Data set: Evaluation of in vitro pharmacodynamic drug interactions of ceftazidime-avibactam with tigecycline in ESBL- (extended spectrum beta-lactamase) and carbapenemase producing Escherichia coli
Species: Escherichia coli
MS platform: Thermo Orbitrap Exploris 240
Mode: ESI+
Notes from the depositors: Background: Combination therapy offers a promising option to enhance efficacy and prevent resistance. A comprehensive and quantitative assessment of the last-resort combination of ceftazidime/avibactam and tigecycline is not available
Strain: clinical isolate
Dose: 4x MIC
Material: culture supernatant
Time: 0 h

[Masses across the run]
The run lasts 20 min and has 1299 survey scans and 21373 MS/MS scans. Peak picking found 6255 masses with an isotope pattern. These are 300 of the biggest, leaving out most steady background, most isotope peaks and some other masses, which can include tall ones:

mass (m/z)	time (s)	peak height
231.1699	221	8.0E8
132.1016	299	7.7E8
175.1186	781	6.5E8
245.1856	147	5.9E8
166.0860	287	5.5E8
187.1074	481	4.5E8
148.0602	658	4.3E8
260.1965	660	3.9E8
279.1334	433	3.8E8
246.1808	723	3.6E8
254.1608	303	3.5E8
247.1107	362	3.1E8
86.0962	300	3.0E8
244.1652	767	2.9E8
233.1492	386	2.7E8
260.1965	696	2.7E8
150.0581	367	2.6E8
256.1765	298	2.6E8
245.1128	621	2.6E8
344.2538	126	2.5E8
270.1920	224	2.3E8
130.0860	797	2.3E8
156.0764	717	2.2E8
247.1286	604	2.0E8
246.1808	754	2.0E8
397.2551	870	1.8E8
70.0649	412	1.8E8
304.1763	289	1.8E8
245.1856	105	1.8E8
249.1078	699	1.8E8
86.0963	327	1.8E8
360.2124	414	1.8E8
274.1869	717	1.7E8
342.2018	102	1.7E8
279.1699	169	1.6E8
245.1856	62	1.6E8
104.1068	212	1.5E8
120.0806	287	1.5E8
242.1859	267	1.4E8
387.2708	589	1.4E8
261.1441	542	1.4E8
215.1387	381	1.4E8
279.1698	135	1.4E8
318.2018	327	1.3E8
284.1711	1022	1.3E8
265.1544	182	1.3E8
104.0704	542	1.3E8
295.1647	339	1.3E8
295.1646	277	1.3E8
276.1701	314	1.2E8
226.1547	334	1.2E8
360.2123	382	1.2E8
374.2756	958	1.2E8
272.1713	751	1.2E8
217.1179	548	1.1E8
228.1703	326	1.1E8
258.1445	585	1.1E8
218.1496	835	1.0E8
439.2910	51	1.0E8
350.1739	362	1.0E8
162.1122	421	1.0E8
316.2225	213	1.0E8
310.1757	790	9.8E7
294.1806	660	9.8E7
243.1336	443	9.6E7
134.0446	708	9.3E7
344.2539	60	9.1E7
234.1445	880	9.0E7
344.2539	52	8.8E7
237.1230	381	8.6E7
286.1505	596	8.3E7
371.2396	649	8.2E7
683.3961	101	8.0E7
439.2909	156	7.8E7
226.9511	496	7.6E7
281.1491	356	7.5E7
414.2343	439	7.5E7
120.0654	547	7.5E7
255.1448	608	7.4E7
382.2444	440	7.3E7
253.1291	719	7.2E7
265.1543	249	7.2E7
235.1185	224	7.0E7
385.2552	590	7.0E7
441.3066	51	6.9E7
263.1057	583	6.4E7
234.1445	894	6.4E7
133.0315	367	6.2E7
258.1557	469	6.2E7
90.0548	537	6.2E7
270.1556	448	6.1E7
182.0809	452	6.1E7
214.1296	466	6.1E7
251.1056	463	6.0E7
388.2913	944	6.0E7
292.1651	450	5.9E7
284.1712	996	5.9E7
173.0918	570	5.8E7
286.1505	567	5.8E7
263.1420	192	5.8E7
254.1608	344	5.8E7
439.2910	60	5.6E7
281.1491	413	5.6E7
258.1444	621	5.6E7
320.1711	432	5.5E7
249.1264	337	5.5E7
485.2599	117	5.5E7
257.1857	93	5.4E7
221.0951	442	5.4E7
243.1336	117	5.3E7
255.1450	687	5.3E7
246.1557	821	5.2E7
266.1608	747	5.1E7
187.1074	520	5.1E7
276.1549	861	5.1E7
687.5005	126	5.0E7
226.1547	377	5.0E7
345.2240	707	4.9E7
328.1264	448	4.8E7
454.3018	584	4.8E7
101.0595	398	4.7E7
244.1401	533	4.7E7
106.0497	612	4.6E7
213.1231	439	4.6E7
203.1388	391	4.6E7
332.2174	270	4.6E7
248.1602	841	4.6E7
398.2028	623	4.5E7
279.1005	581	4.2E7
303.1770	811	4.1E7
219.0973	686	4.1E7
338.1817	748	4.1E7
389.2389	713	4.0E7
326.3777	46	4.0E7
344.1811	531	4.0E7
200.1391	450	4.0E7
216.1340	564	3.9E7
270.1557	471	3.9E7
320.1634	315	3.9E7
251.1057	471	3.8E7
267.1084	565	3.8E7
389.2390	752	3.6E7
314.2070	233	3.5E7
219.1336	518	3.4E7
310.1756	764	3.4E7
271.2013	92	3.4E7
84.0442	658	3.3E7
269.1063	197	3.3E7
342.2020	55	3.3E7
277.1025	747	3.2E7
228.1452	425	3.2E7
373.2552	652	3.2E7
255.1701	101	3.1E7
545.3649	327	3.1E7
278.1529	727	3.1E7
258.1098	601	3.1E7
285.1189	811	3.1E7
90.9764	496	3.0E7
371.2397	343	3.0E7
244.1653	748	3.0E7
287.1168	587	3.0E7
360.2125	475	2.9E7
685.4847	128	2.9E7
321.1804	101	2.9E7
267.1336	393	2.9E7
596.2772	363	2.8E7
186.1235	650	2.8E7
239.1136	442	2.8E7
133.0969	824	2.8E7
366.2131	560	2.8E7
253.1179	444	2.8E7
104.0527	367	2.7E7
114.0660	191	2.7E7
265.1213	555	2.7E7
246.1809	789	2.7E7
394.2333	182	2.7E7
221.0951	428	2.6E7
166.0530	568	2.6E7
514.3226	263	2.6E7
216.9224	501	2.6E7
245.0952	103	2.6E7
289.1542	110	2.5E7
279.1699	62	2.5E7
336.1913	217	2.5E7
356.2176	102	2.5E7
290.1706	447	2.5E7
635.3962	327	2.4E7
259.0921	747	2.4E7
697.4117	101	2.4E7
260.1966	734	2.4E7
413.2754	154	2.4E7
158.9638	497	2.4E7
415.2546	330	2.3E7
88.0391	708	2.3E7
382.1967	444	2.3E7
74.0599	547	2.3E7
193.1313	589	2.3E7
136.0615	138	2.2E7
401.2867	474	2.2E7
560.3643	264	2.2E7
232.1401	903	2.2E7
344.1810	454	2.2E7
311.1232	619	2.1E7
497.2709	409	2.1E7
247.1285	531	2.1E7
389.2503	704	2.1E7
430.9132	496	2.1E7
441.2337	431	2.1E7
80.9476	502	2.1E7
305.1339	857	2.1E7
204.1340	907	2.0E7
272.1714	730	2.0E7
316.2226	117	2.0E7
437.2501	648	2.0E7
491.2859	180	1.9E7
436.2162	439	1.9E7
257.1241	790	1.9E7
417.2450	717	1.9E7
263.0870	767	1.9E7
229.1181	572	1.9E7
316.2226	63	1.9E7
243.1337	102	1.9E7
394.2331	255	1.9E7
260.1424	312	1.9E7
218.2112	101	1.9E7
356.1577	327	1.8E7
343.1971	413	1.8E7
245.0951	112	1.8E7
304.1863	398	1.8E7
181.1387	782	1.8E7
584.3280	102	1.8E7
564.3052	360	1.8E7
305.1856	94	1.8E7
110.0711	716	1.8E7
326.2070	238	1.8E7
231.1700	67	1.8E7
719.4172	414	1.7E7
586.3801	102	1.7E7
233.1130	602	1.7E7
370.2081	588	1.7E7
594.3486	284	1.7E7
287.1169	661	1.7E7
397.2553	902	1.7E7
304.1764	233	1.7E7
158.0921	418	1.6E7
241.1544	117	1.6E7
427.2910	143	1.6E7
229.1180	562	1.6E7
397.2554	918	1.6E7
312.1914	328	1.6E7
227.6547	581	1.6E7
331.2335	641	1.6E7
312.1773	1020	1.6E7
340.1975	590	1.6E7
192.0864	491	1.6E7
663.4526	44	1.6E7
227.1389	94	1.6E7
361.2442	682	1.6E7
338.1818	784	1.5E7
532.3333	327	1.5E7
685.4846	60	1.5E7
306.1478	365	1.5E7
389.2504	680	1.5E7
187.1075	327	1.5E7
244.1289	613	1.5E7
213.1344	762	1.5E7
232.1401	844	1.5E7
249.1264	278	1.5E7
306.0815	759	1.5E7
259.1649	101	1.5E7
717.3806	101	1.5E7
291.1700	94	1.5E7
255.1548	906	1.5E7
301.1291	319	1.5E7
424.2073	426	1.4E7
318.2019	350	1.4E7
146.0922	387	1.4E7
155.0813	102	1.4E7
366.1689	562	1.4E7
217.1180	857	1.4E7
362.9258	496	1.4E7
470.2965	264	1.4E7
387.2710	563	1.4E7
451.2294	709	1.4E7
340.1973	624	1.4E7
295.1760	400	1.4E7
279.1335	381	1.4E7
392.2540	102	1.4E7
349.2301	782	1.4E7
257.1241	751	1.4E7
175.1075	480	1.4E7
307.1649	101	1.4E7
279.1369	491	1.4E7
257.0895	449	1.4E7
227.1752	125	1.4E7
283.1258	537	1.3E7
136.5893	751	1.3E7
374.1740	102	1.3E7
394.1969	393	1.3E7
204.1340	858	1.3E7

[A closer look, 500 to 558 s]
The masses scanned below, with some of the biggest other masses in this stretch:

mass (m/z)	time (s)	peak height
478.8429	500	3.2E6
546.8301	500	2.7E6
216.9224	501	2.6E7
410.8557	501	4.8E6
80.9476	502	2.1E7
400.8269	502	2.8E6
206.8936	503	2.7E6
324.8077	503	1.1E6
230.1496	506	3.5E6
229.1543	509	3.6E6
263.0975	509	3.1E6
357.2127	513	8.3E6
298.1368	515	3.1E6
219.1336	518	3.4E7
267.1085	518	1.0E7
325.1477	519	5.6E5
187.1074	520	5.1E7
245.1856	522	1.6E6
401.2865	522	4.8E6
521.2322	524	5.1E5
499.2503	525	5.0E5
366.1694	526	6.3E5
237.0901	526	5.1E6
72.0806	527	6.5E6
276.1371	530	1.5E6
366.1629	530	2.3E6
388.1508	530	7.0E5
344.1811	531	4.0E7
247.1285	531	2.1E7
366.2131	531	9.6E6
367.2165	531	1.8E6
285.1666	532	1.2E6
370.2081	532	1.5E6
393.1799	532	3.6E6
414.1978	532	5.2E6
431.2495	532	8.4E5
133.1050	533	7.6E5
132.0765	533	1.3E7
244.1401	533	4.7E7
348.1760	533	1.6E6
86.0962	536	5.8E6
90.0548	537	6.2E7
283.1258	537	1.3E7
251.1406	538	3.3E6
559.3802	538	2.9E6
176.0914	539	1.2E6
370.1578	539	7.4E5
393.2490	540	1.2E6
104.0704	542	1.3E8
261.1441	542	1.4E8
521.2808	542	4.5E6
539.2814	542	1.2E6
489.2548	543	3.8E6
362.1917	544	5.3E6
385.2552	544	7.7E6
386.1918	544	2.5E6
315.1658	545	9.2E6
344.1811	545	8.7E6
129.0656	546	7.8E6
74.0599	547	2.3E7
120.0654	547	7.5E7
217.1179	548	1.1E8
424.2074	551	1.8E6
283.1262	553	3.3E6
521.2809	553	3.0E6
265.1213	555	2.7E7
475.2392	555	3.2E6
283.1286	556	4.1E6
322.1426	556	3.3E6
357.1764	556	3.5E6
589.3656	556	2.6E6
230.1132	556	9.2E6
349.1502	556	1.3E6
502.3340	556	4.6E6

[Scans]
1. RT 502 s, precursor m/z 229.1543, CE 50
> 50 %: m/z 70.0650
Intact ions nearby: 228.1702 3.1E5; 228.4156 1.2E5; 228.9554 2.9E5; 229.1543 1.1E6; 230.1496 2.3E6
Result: Likely formula C11H20N2O3 ([M+H]+, ion C11H21N2O3+). Confidence 0.77. Likely class: Carboxylic acids and derivatives. A better scan would help confirm this.
Structure candidates for C11H20N2O3 [M+H]+, most likely first:
  Pro-ile, CCC(C)C(NC(=O)C1CCCN1)C(=O)O 0.14
  not listed 0.86
Peak formulas, by exact mass:
  70.0650 = C4H8N+ (C7H13NO3 lost)

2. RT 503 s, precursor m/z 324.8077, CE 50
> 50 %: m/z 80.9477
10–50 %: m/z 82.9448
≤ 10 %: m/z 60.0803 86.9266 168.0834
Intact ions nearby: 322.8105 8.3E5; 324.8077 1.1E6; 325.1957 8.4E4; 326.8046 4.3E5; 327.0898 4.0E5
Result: Likely inorganic or metal-containing ion. Confidence 0.65.

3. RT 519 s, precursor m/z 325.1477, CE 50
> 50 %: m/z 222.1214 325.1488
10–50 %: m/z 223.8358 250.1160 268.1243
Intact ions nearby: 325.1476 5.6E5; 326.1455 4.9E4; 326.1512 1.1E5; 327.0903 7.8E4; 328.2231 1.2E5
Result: Likely formula C12H22N4O5 ([M+Na]+, ion C12H22N4NaO5+). Confidence 0.97.
Peak formulas, by exact mass:
  325.1488 = C12H22N4NaO5+ precursor
  250.1160 = C10H17N3NaO3+ (C2H5NO2 lost)
  222.1214 = C9H17N3NaO2+ (C3H5NO3 lost)

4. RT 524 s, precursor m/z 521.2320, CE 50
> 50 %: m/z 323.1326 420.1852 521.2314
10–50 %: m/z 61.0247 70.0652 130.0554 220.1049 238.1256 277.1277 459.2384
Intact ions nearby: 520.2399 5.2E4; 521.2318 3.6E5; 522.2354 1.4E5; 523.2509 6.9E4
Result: Likely formula C21H34N6O8 ([M+Na]+, ion C21H34N6NaO8+). Confidence 0.91. Likely class: Polypeptides. Another ion of the same compound would help confirm this.
Peak formulas, by exact mass:
  521.2314 = C21H34N6NaO8+ precursor
  420.1852 = C17H27N5NaO6+ (C4H7NO2 lost)
  323.1326 = C12H20N4NaO5+ (C9H14N2O3 lost)
  220.1049 = C9H15N3NaO2+
  70.0652 = C4H8N+

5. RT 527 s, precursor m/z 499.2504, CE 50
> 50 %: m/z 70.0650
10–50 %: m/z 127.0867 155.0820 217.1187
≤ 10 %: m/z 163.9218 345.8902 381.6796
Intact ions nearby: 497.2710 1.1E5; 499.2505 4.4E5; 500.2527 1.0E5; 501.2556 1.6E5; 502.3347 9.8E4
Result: Appears at about the same time as scan 4, and the two masses fit one molecule, C21H34N6O8, as [M+Na]+ there and [M+H]+ here. That would make the ion C21H35N6O8+.
Peak formulas, by exact mass:
  155.0820 = C7H11N2O2+
  127.0867 = C6H11N2O+
  70.0650 = C4H8N+

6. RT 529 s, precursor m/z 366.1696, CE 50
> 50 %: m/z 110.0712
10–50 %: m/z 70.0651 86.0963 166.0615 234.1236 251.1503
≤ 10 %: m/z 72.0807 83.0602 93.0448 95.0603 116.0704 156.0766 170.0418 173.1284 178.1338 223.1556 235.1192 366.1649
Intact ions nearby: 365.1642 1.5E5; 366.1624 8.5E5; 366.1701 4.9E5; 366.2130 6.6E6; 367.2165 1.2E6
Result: Tentative composition C14H28N3O6S+. Another ion of the same compound would help confirm this. Confidence 0.71. The spectrum may be mixed.
Peak formulas, by exact mass:
  366.1649 = C14H28N3O6S+ precursor
  234.1236 = C12H16N3O2+
  178.1338 = C10H16N3+
  166.0615 = C7H8N3O2+
  156.0766 = C6H10N3O2+
  110.0712 = C5H8N3+
  95.0603 = C5H7N2+
  86.0963 = C5H12N+
  83.0602 = C4H7N2+
  70.0651 = C4H8N+

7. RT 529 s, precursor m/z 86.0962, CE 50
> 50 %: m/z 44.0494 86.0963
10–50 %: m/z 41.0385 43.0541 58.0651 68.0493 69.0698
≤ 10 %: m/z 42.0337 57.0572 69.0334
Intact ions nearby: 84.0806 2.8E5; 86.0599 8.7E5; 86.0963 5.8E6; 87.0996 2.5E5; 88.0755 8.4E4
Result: Likely formula C5H11N ([M+H]+, ion C5H12N+). Confidence 0.72.
Structure candidates for C5H11N [M+H]+, most likely first:
  pentan-2-imine, CCCC(C)=N 0.13
  2-methylbutan-1-imine, CCC(C)C=N 0.03
  not listed 0.84
Peak formulas, by exact mass:
  86.0963 = C5H12N+ precursor
  69.0698 = C5H9+ (NH3 lost)
  58.0651 = C3H8N+ (C2H4 lost)
  44.0494 = C2H6N+ (C3H6 lost)
  43.0541 = C3H7+ (C2H5N lost)
  42.0337 = C2H4N+ (C3H8 lost)
  41.0385 = C3H5+ (C2H7N lost)

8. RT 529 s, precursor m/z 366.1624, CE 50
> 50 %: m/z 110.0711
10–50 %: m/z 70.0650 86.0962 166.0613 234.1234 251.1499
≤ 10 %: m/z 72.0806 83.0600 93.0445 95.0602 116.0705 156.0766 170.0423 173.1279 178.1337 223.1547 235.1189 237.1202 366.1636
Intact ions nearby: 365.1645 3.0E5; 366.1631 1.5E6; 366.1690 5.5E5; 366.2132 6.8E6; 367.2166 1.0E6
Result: Tentatively Pro-Val-Glu, CC(C)C(NC(=O)C1CCCN1)C(=O)NC(CCC(=O)O)C(=O)O or a related isomer (C15H25N3O6, [M+Na]+). Confidence 0.51. The spectrum may be mixed.
Structure candidates for C15H25N3O6 [M+Na]+, most likely first:
  Pro-Val-Glu, CC(C)C(NC(=O)C1CCCN1)C(=O)NC(CCC(=O)O)C(=O)O 0.37
  not listed 0.63
Peak formulas, by exact mass:
  366.1636 = C15H25N3NaO6+ precursor
  234.1234 = C12H16N3O2+
  223.1547 = C10H23O5+ (C5H2N3NaO lost)
  178.1337 = C10H16N3+ (C5H9NaO6 lost)
  170.0423 = C5H9NNaO4+ (C10H16N2O2 lost)
  166.0613 = C7H8N3O2+
  156.0766 = C6H10N3O2+
  110.0711 = C5H8N3+
  95.0602 = C5H7N2+
  86.0962 = C5H12N+
  83.0600 = C4H7N2+
  70.0650 = C4H8N+

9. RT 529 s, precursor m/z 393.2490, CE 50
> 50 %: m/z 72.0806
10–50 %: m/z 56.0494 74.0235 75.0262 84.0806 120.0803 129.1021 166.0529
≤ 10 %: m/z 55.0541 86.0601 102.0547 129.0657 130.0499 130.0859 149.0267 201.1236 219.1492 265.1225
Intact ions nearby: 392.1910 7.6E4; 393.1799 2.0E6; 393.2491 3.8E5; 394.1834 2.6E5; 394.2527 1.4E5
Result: Likely formula C20H32N4O4 ([M+H]+, ion C20H33N4O4+). Confidence 1.00. Likely class: Polypeptides. The spectrum may be mixed.
Structure candidates for C20H32N4O4 [M+H]+, most likely first:
  valylphenylalanyllysine, CC(C)C(N)C(=O)NC(Cc1ccccc1)C(=O)NC(CCCCN)C(=O)O 0.10
  phenylalanylvalyllysine, CC(C)C(NC(=O)C(N)Cc1ccccc1)C(=O)NC(CCCCN)C(=O)O 0.05
  not listed 0.85
Peak formulas, by exact mass:
  201.1236 = C9H17N2O3+ (C11H16N2O lost)
  166.0529 = C11H6N2+•
  130.0499 = C5H8NO3+
  129.1021 = C6H13N2O+
  120.0803 = C8H10N+
  86.0601 = C4H8NO+
  84.0806 = C5H10N+
  74.0235 = C2H4NO2+
  72.0806 = C4H10N+
  56.0494 = C3H6N+
  55.0541 = C4H7+

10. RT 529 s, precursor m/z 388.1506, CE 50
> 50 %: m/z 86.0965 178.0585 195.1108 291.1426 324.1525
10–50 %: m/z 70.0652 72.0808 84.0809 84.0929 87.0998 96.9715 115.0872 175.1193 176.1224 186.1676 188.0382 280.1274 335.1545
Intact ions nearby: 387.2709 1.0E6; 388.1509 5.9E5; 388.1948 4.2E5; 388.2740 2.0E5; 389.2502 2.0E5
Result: Likely formula C14H27N3O6S ([M+Na]+, ion C14H27N3NaO6S+). A better scan would help confirm this. Confidence 0.86. The spectrum may be mixed.
Peak formulas, by exact mass:
  324.1525 = C13H23N3NaO5+ (CH4OS lost)
  195.1108 = C8H16N2NaO2+ (C6H11NO4S lost)
  188.0382 = C7H10NO3S+
  178.0585 = C6H9N3NaO2+
  115.0872 = C5H11N2O+
  96.9715 = C2H2NaOS+
  86.0965 = C5H12N+
  84.0809 = C5H10N+
  72.0808 = C4H10N+
  70.0652 = C4H8N+

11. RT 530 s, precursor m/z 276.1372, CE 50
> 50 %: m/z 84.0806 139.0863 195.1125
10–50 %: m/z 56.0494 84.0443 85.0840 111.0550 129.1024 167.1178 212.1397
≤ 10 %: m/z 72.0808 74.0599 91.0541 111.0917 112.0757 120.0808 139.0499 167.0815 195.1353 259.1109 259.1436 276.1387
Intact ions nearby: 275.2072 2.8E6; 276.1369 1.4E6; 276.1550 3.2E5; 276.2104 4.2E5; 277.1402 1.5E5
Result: Formula C11H21N3O3S ([M+H]+), rings plus double bonds: 3. No structure assigned.
Peak formulas, by exact mass:
  276.1387 = C11H22N3O3S+ precursor
  259.1109 = C11H19N2O3S+ (NH3 lost)
  212.1397 = C10H18N3O2+ (CH4OS lost)
  195.1125 = C10H15N2O2+
  167.1178 = C9H15N2O+ (C2H7NO2S lost)
  167.0815 = C8H11N2O2+
  139.0863 = C7H11N2O+ (C4H11NO2S lost)
  139.0499 = C6H7N2O2+
  129.1024 = C6H13N2O+ (C5H9NO2S lost)
  120.0808 = C8H10N+
  111.0917 = C6H11N2+ (C5H11NO3S lost)
  111.0550 = C5H7N2O+ (C6H15NO2S lost)
  91.0541 = C7H7+
  84.0806 = C5H10N+ (C6H12N2O3S lost)
  84.0443 = C4H6NO+ (C7H16N2O2S lost)
  74.0599 = C3H8NO+
  72.0808 = C4H10N+
  56.0494 = C3H6N+

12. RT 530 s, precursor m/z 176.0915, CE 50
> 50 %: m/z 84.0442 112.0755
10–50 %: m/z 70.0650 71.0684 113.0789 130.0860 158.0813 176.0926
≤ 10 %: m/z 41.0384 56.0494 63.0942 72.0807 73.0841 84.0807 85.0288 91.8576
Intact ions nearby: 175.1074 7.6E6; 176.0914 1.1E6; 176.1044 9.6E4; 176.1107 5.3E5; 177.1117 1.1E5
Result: Tentatively 2-(ethylamino)pentanedioic acid, CCNC(CCC(=O)O)C(=O)O (C7H13NO4, [M+H]+). Confidence 0.52. Likely class: Carboxylic acids and derivatives.
Structure candidates for C7H13NO4 [M+H]+, most likely first:
  2-(ethylamino)pentanedioic acid, CCNC(CCC(=O)O)C(=O)O 0.52
  not listed 0.48
Peak formulas, by exact mass:
  176.0926 = C7H14NO4+ precursor
  158.0813 = C7H12NO3+ (H2O lost)
  130.0860 = C6H12NO2+ (CH2O2 lost)
  112.0755 = C6H10NO+ (CH2O2 + H2O lost)
  85.0288 = C4H5O2+ (C3H9NO2 lost)
  84.0807 = C5H10N+ (C2H4O4 lost)
  84.0442 = C4H6NO+ (C3H8O3 lost)
  72.0807 = C4H10N+ (C3H4O4 lost)
  70.0650 = C4H8N+ (C3H6O4 lost)
  56.0494 = C3H6N+ (C4H8O4 lost)
  41.0384 = C3H5+ (C4H9NO4 lost)

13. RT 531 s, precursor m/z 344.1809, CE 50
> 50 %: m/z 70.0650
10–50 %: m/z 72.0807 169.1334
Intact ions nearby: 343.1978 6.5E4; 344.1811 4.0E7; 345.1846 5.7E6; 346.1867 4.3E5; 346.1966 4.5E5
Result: Appears at about the same time as scan 8, and together they fit one molecule, C15H25N3O6, as [M+Na]+ there and [M+H]+ here. Likely Pro-Val-Glu, CC(C)C(NC(=O)C1CCCN1)C(=O)NC(CCC(=O)O)C(=O)O or a close isomer (C15H25N3O6, [M+H]+). Confidence 0.73.
Peak formulas, by exact mass:
  169.1334 = C9H17N2O+ (C6H9NO5 lost)
  72.0807 = C4H10N+
  70.0650 = C4H8N+

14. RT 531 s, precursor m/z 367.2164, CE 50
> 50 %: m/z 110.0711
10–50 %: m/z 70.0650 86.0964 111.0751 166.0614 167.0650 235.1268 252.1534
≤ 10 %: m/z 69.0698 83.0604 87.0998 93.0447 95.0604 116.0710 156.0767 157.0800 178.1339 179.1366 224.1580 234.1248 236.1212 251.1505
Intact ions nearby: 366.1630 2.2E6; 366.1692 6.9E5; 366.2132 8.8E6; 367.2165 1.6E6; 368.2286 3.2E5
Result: Likely formula C17H27N5O4 ([M+H]+, ion C17H28N5O4+). What was isolated is the M+1 isotope of that ion. Confidence 0.93.

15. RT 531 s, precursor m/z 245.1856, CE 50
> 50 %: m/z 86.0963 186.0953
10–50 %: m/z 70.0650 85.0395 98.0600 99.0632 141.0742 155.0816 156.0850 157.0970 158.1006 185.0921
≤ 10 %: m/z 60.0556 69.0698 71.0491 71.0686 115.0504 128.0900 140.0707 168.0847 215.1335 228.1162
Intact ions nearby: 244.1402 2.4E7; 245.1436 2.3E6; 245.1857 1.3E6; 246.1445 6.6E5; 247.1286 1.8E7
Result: Likely formula C12H24N2O3 ([M+H]+, ion C12H25N2O3+). Some main peaks are unassigned, so the spectrum may be mixed. The spectrum may be mixed.

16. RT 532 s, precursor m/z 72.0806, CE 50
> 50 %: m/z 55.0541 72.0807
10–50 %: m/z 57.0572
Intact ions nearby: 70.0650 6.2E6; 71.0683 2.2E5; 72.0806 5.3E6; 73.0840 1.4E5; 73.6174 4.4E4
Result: Ion formula C4H10N+; adduct and structure open. Possibly formed in the source. Confidence 1.00.
Peak formulas, by exact mass:
  72.0807 = C4H10N+ precursor
  55.0541 = C4H7+ (NH3 lost)

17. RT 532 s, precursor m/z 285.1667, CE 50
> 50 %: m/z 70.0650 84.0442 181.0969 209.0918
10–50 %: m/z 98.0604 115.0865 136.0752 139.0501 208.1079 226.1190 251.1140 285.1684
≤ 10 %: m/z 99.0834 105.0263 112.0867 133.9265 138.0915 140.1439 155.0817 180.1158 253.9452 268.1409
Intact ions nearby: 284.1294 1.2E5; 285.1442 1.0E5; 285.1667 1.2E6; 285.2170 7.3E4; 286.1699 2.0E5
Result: Likely formula C11H20N6O3 ([M+H]+, ion C11H21N6O3+). Confidence 0.86. Likely class: Carboxylic acids and derivatives.
Structure candidates for C11H20N6O3 [M+H]+, most likely first:
  N=C(N)NCCCC1NC(=O)C(CCC(N)=O)NC1=O (in silico) 0.14
  not listed 0.86
Peak formulas, by exact mass:
  285.1684 = C11H21N6O3+ precursor
  268.1409 = C11H18N5O3+ (NH3 lost)
  226.1190 = C10H16N3O3+ (CH5N3 lost)
  208.1079 = C10H14N3O2+ (CH7N3O lost)
  181.0969 = C9H13N2O2+ (C2H8N4O lost)
  155.0817 = C7H11N2O2+ (C4H10N4O lost)
  139.0501 = C6H7N2O2+ (C5H14N4O lost)
  138.0915 = C8H12NO+ (C3H9N5O2 lost)
  136.0752 = C8H10NO+ (C3H11N5O2 lost)
  115.0865 = C5H11N2O+ (C6H10N4O2 lost)
  112.0867 = C5H10N3+ (C6H11N3O3 lost)
  98.0604 = C5H8NO+ (C6H13N5O2 lost)
  84.0442 = C4H6NO+
  70.0650 = C4H8N+

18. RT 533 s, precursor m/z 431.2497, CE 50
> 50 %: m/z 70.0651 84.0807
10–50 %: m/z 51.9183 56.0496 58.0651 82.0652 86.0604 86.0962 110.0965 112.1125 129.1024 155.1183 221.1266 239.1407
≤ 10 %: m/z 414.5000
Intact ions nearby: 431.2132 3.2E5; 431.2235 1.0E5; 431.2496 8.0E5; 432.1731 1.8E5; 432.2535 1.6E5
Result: Tentative composition C19H35N4O7+. Confidence 0.57.
Peak formulas, by exact mass:
  155.1183 = C8H15N2O+
  129.1024 = C6H13N2O+
  112.1125 = C7H14N+
  110.0965 = C7H12N+
  86.0962 = C5H12N+
  86.0604 = C4H8NO+
  84.0807 = C5H10N+
  82.0652 = C5H8N+
  70.0651 = C4H8N+
  58.0651 = C3H8N+
  56.0496 = C3H6N+

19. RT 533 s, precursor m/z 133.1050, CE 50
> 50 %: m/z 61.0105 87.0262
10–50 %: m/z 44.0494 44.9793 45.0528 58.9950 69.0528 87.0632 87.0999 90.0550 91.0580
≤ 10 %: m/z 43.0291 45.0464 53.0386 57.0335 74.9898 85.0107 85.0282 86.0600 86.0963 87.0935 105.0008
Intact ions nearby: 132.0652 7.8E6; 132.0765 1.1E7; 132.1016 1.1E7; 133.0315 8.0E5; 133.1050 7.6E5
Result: Ion formula C6H14NO2+; adduct and structure open. What was isolated is the M+1 isotope of that ion. The spectrum may be mixed.

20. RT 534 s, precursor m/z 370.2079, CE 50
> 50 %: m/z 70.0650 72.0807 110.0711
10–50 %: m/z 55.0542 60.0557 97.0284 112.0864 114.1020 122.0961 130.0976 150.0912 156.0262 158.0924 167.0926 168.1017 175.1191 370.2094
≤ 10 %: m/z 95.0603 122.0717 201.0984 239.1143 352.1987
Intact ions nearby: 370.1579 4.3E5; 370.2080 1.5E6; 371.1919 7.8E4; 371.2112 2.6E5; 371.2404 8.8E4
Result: Tentative composition C16H28N5O5+. Confidence 0.61.
Peak formulas, by exact mass:
  370.2094 = C16H28N5O5+ precursor
  239.1143 = C10H15N4O3+ (C6H13NO2 lost)
  201.0984 = C7H13N4O3+ (C9H15NO2 lost)
  175.1191 = C6H15N4O2+ (C10H13NO3 lost)
  168.1017 = C9H14NO2+
  167.0926 = C7H11N4O+
  158.0924 = C6H12N3O2+
  150.0912 = C9H12NO+
  130.0976 = C5H12N3O+
  122.0961 = C8H12N+
  122.0717 = C6H8N3+
  114.1020 = C5H12N3+
  112.0864 = C5H10N3+
  110.0711 = C5H8N3+
  97.0284 = C5H5O2+
  95.0603 = C5H7N2+
  72.0807 = C4H10N+
  70.0650 = C4H8N+
  55.0542 = C4H7+

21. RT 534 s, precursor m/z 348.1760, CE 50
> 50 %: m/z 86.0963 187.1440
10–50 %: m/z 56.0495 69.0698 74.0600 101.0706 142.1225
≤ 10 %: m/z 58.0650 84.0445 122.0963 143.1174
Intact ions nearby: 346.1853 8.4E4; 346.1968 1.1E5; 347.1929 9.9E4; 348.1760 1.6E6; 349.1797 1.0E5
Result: Tentatively Thr-Ile-Asp, CCC(C)C(NC(=O)C(N)C(C)O)C(=O)NC(CC(=O)O)C(=O)O or a related isomer (C14H25N3O7, [M+H]+). Confidence 0.59. Likely class: Polypeptides.
Peak formulas, by exact mass:
  187.1440 = C9H19N2O2+ (C5H7NO5 lost)
  143.1174 = C7H15N2O+
  142.1225 = C8H16NO+
  122.0963 = C8H12N+
  101.0706 = C4H9N2O+
  86.0963 = C5H12N+
  84.0445 = C4H6NO+
  74.0600 = C3H8NO+
  69.0698 = C5H9+
  58.0650 = C3H8N+
  56.0495 = C3H6N+

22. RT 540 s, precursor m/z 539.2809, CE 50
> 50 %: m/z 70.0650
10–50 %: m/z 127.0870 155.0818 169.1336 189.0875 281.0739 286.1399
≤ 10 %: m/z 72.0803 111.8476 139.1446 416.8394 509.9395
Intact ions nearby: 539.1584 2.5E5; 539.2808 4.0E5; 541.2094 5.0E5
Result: Likely formula C24H38N6O8 ([M+H]+, ion C24H39N6O8+). Confidence 0.95.
Peak formulas, by exact mass:
  286.1399 = C12H20N3O5+
  169.1336 = C9H17N2O+
  155.0818 = C7H11N2O2+
  127.0870 = C6H11N2O+
  72.0803 = C4H10N+
  70.0650 = C4H8N+

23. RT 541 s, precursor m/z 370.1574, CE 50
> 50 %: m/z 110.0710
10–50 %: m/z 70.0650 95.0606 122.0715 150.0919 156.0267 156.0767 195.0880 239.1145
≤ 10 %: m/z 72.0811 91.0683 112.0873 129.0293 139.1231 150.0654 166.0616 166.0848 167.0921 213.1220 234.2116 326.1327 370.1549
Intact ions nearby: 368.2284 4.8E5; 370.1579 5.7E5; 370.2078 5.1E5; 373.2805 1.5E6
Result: Tentative composition C14H25N3NaO7+. Confidence 0.69.
Peak formulas, by exact mass:
  370.1549 = C14H25N3NaO7+ precursor
  326.1327 = C12H21N3NaO6+ (C2H4O lost)
  195.0880 = C10H13NO3+•
  167.0921 = C6H15O5+
  156.0767 = C6H10N3O2+
  156.0267 = C4H7NNaO4+
  150.0919 = C9H12NO+
  150.0654 = C7H8N3O+
  139.1231 = C8H15N2+
  129.0293 = C4H5N2O3+
  122.0715 = C6H8N3+
  112.0873 = C5H10N3+
  110.0710 = C5H8N3+
  95.0606 = C5H7N2+
  72.0811 = C4H10N+
  70.0650 = C4H8N+

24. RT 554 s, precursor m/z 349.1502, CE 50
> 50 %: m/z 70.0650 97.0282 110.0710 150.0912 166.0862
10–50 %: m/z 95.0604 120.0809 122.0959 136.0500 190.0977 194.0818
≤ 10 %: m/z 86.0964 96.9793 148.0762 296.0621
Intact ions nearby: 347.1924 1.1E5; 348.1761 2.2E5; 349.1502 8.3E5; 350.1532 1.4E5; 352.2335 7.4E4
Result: Tentative composition C16H21N4O5+. Confidence 0.86. Likely class: Carboxylic acids and derivatives.
Peak formulas, by exact mass:
  194.0818 = C10H12NO3+ (C6H9N3O2 lost)
  190.0977 = C10H12N3O+ (C6H9NO4 lost)
  166.0862 = C9H12NO2+ (C7H9N3O3 lost)
  150.0912 = C9H12NO+ (C7H9N3O4 lost)
  148.0762 = C9H10NO+
  136.0500 = C6H6N3O+
  122.0959 = C8H12N+
  120.0809 = C8H10N+
  110.0710 = C5H8N3+
  97.0282 = C5H5O2+
  95.0604 = C5H7N2+
  86.0964 = C5H12N+
  70.0650 = C4H8N+

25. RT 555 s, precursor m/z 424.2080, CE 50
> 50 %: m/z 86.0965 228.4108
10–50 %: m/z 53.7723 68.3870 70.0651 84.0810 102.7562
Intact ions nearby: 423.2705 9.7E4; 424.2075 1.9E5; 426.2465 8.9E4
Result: Ion formula C20H30N3O7+; adduct and structure open. A better scan would help confirm this. Some main peaks are unassigned, so the spectrum may be mixed.

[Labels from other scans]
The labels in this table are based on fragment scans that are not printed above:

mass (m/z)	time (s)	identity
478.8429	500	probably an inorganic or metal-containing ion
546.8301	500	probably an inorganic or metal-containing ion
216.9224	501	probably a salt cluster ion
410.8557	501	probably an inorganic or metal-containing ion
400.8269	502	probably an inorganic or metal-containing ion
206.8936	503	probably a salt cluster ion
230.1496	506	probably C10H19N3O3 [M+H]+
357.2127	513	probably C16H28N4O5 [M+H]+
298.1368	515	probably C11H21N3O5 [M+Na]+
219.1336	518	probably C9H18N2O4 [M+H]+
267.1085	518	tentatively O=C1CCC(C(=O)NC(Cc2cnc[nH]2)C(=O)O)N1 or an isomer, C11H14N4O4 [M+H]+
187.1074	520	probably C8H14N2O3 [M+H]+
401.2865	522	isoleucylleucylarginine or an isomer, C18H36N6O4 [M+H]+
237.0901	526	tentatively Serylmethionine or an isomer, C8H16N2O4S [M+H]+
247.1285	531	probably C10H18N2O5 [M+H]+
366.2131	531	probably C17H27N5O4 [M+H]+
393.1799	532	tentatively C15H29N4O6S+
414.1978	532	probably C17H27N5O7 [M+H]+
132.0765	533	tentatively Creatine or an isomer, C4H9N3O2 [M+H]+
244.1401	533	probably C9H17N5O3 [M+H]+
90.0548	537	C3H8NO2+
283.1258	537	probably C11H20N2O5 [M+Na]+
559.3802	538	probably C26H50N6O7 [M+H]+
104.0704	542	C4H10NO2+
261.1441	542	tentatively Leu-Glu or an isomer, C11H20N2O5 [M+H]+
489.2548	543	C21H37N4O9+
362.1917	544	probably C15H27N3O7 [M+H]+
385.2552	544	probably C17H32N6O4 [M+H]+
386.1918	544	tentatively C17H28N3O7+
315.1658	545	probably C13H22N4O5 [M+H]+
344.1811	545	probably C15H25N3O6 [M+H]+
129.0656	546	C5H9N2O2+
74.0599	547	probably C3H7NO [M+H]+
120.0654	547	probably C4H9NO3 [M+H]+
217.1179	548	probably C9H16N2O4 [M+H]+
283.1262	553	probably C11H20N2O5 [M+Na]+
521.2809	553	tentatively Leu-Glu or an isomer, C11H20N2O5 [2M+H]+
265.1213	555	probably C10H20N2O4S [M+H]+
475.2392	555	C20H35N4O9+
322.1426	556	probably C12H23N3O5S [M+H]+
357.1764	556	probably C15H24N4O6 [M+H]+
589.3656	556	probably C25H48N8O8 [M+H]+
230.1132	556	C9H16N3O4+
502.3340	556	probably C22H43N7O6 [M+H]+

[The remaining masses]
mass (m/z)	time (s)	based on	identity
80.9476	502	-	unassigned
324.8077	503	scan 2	probably an inorganic or metal-containing ion
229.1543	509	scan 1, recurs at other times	probably C11H20N2O3 [M+H]+ (perhaps background, or a peak's tail)
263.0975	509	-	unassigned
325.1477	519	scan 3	probably C12H22N4O5 [M+Na]+
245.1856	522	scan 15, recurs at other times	probably C12H24N2O3 [M+H]+ (the spectrum may be mixed) (perhaps background, or a peak's tail)
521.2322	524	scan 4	probably C21H34N6O8 [M+Na]+
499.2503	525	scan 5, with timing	probably [M+H]+ of the molecule that gives 521.2322 (C21H34N6O8)
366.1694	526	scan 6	tentatively C14H28N3O6S+ (the spectrum may be mixed)
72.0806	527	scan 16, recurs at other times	C4H10N+ (perhaps background, or a peak's tail)
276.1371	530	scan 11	probably C11H21N3O3S [M+H]+
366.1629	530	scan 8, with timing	probably [M+Na]+ of the molecule that gives 344.1811 (likely Pro-Val-Glu or an isomer)
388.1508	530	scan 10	probably C14H27N3O6S [M+Na]+ (the spectrum may be mixed)
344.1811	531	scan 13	likely Pro-Val-Glu or an isomer, C15H25N3O6 [M+H]+
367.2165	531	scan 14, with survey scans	probably an isotope peak of 366.2131
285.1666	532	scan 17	probably C11H20N6O3 [M+H]+
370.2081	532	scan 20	tentatively C16H28N5O5+
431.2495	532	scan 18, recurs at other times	tentatively C19H35N4O7+ (perhaps background, or a peak's tail)
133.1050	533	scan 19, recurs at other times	perhaps an isotope peak of C6H14NO2+ (perhaps background, or a peak's tail)
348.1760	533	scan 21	tentatively Thr-Ile-Asp or an isomer, C14H25N3O7 [M+H]+
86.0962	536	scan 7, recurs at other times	probably C5H11N [M+H]+ (perhaps background, or a peak's tail)
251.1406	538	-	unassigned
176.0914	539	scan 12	tentatively 2-(ethylamino)pentanedioic acid, C7H13NO4 [M+H]+
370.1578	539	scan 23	tentatively C14H25N3NaO7+
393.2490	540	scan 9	probably C20H32N4O4 [M+H]+ (the spectrum may be mixed)
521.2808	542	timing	probably [2M+H]+ of the molecule that gives 261.1441 (tentatively Leu-Glu or an isomer)
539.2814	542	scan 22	probably C24H38N6O8 [M+H]+
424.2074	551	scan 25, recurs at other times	probably C20H30N3O7+ (the spectrum may be mixed) (perhaps background, or a peak's tail)
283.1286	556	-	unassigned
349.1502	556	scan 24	tentatively C16H21N4O5+

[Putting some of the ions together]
- At 524 s, 2 masses probably come from one molecule, C21H34N6O8: 521.2322 [M+Na]+ and 499.2503 [M+H]+.
- At 531 s, 2 masses probably come from one molecule, likely Pro-Val-Glu or an isomer (C15H25N3O6): 344.1811 [M+H]+ and 366.1629 [M+Na]+.
- At 542 s, 2 masses probably come from one molecule, tentatively Leu-Glu or an isomer (C11H20N2O5): 261.1441 [M+H]+ and 521.2808 [2M+H]+.